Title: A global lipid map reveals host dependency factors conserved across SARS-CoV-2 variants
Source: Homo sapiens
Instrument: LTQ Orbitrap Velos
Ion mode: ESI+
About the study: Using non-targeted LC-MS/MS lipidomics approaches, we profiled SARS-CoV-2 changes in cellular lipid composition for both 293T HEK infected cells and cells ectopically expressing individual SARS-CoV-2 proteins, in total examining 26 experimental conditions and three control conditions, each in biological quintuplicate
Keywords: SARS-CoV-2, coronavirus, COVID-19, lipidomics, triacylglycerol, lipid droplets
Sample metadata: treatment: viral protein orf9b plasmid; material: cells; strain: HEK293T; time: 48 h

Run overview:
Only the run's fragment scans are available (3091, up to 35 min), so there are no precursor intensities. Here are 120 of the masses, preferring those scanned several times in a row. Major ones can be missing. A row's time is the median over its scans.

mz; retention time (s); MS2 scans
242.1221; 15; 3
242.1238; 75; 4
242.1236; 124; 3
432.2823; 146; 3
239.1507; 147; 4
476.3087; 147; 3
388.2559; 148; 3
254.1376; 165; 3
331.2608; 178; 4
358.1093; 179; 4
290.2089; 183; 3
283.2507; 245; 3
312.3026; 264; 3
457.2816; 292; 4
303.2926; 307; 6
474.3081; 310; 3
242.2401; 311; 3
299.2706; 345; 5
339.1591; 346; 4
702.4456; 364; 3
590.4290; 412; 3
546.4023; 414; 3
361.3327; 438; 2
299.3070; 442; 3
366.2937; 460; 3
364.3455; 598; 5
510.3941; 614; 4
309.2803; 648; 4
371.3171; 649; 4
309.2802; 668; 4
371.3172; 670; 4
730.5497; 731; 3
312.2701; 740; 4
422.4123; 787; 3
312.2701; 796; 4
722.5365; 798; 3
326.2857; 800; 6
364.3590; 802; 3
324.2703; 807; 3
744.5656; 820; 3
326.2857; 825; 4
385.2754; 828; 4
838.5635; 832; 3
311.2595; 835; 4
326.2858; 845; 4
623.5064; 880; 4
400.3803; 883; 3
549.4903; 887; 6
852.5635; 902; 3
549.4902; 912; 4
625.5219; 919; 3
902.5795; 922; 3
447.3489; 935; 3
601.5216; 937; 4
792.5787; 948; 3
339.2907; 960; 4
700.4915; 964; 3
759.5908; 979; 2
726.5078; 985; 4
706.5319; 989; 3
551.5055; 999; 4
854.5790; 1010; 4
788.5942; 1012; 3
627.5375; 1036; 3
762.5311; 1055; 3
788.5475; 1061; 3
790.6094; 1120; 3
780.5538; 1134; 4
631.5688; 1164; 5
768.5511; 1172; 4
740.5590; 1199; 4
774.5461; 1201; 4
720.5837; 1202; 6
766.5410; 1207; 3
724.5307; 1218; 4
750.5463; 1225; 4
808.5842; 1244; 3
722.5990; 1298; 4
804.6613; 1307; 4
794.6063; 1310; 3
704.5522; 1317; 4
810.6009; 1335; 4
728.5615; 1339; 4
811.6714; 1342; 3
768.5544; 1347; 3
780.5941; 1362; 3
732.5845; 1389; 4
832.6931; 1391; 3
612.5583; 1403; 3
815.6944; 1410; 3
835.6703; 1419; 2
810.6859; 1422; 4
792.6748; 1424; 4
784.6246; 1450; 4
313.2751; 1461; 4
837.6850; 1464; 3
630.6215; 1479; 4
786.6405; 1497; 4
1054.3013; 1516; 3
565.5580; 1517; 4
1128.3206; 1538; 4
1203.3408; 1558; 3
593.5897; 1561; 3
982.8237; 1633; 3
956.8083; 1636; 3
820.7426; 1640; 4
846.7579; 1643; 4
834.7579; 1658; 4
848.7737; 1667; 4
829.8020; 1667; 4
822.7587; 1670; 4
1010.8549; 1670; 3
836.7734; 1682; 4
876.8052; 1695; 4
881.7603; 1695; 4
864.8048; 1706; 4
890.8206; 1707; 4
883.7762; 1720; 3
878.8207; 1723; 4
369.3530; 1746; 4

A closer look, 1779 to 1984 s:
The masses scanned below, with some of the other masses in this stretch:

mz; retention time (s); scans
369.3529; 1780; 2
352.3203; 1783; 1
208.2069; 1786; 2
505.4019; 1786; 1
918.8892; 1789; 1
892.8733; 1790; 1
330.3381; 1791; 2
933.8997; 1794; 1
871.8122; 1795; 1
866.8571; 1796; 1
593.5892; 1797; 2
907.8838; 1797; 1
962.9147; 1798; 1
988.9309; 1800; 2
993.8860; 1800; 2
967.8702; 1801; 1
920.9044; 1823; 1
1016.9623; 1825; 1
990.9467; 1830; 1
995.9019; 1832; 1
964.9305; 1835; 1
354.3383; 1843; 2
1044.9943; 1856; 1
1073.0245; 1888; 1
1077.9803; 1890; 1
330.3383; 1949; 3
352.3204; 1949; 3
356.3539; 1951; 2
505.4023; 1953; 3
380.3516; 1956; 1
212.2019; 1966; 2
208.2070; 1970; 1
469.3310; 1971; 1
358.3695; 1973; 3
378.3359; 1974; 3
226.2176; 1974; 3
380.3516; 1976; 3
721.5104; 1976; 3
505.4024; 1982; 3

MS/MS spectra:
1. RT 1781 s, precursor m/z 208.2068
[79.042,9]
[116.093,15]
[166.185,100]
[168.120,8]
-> Ion formula probably C14H26N+. Some main peaks are unassigned, so the spectrum may be mixed.

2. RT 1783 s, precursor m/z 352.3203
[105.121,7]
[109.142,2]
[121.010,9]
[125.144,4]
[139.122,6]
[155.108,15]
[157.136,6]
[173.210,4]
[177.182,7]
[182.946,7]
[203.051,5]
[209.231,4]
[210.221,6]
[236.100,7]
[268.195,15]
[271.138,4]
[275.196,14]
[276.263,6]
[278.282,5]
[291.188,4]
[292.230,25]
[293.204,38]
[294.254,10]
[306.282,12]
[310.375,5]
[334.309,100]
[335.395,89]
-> Ion formula probably C20H43NNaO2+. This ion alone may not settle the call. Some main peaks are unassigned, so the spectrum may be mixed.

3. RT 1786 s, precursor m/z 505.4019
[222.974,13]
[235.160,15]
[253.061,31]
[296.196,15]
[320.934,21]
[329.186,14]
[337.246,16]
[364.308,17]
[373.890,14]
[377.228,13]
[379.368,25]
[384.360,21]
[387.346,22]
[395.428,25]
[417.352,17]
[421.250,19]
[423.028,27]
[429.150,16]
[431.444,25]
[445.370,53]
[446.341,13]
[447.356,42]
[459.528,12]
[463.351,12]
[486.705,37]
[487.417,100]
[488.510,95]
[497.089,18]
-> Ion formula probably C30H53N2O4+. This scan alone may not settle the call.

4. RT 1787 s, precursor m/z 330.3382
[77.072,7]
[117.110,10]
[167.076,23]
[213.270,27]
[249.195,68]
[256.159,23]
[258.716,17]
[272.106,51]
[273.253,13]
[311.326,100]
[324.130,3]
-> Ion formula probably C20H44NO2+. Some main peaks are unassigned, so the spectrum may be mixed.

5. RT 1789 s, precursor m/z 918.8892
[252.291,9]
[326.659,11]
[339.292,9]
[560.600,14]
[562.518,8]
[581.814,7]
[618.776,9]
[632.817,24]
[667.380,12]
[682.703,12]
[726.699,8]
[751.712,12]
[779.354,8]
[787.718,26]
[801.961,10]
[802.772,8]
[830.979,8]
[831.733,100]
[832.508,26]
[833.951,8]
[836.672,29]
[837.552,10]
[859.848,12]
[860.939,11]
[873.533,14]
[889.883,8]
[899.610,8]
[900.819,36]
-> Ion formula probably C59H116NO5+.

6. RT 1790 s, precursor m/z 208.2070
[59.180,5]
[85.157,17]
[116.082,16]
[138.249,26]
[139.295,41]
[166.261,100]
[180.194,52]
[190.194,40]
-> Ion formula probably C14H26N+. Some main peaks are unassigned, so the spectrum may be mixed.

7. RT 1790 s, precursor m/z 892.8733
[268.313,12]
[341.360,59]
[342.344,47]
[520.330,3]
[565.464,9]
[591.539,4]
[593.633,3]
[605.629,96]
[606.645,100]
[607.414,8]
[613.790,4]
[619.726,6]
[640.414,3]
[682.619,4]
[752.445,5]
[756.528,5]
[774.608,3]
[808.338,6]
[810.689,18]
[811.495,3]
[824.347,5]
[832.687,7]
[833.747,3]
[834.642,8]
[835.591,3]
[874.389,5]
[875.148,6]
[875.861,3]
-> Ion formula probably C57H114NO5+.

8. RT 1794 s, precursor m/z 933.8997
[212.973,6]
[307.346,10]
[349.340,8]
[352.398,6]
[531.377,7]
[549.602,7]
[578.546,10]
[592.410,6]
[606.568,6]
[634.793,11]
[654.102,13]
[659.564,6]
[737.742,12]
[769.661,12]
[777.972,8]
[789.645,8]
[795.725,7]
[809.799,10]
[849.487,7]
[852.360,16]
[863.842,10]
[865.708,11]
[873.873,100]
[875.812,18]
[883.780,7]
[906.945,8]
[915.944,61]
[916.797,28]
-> Ion formula probably C59H117N2O5+. This ion alone may not settle the call.

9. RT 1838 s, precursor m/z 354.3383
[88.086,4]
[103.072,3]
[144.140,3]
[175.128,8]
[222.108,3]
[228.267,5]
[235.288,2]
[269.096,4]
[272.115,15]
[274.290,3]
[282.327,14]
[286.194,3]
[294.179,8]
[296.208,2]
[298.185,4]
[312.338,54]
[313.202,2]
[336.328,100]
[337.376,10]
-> The ion is C22H44NO2+.
Peak formulas, by exact mass:
- 336.328: C22H42NO+

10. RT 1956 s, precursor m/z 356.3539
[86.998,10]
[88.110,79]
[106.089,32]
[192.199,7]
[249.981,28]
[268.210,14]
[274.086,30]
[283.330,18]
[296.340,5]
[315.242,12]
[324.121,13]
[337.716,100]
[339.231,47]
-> Ion formula probably C22H46NO2+. Some main peaks are unassigned, so the spectrum may be mixed.

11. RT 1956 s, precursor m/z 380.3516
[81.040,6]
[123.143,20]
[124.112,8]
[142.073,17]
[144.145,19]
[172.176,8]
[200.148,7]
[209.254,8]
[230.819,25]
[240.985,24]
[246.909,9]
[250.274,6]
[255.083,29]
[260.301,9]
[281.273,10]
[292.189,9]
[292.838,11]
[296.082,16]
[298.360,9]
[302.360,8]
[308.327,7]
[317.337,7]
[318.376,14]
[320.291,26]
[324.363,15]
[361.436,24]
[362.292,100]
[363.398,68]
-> Ion formula probably C22H47NNaO2+. This ion alone may not settle the call. Some main peaks are unassigned, so the spectrum may be mixed.

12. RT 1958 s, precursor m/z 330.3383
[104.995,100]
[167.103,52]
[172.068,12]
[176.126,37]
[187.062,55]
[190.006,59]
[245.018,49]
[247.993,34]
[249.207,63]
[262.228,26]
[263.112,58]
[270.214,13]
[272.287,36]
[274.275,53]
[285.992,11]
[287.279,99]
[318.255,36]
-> Ion formula probably C20H44NO2+. Some main peaks are unassigned, so the spectrum may be mixed.

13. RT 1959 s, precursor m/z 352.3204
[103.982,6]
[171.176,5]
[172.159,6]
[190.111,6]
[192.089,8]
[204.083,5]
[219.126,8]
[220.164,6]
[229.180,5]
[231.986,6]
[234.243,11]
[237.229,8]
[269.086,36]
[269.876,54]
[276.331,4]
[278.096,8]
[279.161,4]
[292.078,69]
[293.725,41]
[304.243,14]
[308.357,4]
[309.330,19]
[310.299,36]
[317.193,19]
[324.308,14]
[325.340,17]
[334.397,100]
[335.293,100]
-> Ion formula probably C20H43NNaO2+. This ion alone may not settle the call. Some main peaks are unassigned, so the spectrum may be mixed.

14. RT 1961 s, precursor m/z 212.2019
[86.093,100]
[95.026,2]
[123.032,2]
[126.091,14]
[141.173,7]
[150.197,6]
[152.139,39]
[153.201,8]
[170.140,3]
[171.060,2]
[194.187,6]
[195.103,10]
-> Ion formula probably C13H26NO+. Some main peaks are unassigned, so the spectrum may be mixed.

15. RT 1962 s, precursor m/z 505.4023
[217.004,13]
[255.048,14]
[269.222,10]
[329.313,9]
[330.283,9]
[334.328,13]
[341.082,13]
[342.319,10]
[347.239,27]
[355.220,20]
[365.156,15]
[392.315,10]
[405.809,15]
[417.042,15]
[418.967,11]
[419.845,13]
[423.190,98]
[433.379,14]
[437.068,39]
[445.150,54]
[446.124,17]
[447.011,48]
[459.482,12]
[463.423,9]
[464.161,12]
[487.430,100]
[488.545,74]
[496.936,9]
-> Ion formula probably C30H53N2O4+. This scan alone may not settle the call. Some main peaks are unassigned, so the spectrum may be mixed.

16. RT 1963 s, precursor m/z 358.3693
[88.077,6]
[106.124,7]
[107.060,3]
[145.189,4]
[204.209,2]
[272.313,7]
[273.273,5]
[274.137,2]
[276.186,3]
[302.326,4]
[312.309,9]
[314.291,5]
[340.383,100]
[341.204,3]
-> Ion formula probably C22H48NO2+.

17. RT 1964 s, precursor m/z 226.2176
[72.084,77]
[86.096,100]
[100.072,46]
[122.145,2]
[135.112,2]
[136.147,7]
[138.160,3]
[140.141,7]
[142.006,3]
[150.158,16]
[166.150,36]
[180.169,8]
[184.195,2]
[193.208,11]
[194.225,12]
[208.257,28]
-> Ion formula probably C14H28NO+. Some main peaks are unassigned, so the spectrum may be mixed.

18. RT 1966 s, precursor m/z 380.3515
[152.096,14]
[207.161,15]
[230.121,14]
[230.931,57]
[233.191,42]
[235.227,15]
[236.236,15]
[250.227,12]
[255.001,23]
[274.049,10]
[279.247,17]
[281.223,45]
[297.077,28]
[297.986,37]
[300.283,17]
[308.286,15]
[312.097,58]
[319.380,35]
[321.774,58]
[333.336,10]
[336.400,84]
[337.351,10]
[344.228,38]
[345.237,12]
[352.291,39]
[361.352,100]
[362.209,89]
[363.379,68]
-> Ion formula probably C22H47NNaO2+. This ion alone may not settle the call. Some main peaks are unassigned, so the spectrum may be mixed.

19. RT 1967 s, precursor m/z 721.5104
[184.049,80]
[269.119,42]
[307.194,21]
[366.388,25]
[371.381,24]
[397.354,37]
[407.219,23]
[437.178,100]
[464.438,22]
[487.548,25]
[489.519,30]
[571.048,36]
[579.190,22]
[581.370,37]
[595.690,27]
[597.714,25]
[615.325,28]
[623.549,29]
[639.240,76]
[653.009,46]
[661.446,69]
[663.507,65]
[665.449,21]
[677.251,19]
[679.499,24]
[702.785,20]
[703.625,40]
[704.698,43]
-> Losses from the precursor: C2H2O to 679.499, C4H8 to 665.449.

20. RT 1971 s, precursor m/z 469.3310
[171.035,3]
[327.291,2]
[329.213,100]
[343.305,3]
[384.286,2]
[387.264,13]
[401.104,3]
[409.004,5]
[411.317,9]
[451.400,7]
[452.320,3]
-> Ion C28H46NaO4+, likely [M+Na]+ of C28H46O4; structure open.
Peak formulas, by exact mass:
- 329.213: C21H29O3+

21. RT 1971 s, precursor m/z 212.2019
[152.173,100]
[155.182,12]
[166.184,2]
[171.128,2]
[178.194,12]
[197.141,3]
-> Ion formula probably C13H26NO+. Some main peaks are unassigned, so the spectrum may be mixed.

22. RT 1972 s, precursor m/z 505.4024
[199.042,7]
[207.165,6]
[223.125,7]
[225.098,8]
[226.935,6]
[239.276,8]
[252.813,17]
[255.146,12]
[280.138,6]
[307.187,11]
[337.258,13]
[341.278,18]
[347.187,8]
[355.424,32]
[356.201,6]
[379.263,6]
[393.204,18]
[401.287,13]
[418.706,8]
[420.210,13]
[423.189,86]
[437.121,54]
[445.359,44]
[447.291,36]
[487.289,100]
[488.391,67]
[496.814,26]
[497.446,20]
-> Ion formula probably C30H53N2O4+. This scan alone may not settle the call. Some main peaks are unassigned, so the spectrum may be mixed.

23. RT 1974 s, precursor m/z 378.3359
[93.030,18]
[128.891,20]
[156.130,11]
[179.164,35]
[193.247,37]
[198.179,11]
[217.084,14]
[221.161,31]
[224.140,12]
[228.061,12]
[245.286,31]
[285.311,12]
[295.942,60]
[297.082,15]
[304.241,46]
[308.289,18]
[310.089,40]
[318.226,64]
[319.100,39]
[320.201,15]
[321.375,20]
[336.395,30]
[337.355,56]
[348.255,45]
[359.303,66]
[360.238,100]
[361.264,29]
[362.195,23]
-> Ion formula probably C22H45NNaO2+. This ion alone may not settle the call. Some main peaks are unassigned, so the spectrum may be mixed.

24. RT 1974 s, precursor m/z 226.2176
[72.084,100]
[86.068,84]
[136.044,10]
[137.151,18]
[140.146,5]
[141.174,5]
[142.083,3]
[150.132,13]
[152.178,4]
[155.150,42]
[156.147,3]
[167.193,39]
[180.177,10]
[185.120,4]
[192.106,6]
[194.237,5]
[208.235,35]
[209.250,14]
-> Ion formula probably C14H28NO+. This scan alone may not settle the call. Some main peaks are unassigned, so the spectrum may be mixed.

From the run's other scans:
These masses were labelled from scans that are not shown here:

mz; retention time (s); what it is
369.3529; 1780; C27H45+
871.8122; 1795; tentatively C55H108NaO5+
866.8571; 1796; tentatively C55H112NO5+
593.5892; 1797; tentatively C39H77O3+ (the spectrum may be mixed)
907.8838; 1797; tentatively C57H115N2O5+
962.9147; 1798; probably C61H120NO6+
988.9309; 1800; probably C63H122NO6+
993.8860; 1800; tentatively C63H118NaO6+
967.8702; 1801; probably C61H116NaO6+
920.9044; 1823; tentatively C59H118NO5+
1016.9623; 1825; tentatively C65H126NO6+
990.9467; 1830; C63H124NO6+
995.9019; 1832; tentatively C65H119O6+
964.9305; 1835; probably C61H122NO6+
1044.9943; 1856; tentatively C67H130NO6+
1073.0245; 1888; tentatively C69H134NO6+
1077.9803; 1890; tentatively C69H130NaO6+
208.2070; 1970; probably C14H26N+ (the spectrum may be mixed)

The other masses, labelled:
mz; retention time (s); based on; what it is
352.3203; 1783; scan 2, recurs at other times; tentatively C20H43NNaO2+ (the spectrum may be mixed) (perhaps background, or a peak's tail)
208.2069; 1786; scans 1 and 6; tentatively C14H26N+ (the spectrum may be mixed)
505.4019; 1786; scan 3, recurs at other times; tentatively C30H53N2O4+ (perhaps background, or a peak's tail)
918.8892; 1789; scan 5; tentatively C59H116NO5+
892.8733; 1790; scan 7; tentatively C57H114NO5+
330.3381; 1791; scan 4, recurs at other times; tentatively C20H44NO2+ (the spectrum may be mixed) (perhaps background, or a peak's tail)
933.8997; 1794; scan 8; tentatively C59H117N2O5+
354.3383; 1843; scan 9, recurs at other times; C22H44NO2+ (perhaps background, or a peak's tail)
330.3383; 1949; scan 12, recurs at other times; tentatively C20H44NO2+ (the spectrum may be mixed) (perhaps background, or a peak's tail)
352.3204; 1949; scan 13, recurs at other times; tentatively C20H43NNaO2+ (the spectrum may be mixed) (perhaps background, or a peak's tail)
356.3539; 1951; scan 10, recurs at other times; tentatively C22H46NO2+ (the spectrum may be mixed) (perhaps background, or a peak's tail)
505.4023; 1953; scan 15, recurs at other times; tentatively C30H53N2O4+ (the spectrum may be mixed) (perhaps background, or a peak's tail)
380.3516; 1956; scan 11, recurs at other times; tentatively C22H47NNaO2+ (the spectrum may be mixed) (perhaps background, or a peak's tail)
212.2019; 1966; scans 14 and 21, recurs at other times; tentatively C13H26NO+ (the spectrum may be mixed) (perhaps background, or a peak's tail)
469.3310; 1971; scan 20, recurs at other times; probably C28H46O4 [M+Na]+ (perhaps background, or a peak's tail)
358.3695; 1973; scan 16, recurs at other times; tentatively C22H48NO2+ (perhaps background, or a peak's tail)
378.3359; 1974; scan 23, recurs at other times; tentatively C22H45NNaO2+ (the spectrum may be mixed) (perhaps background, or a peak's tail)
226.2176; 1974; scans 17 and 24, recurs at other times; tentatively C14H28NO+ (the spectrum may be mixed) (perhaps background, or a peak's tail)
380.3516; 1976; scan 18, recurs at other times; tentatively C22H47NNaO2+ (the spectrum may be mixed) (perhaps background, or a peak's tail)
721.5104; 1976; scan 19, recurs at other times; no label (perhaps background, or a peak's tail)
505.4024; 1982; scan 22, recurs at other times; tentatively C30H53N2O4+ (the spectrum may be mixed) (perhaps background, or a peak's tail)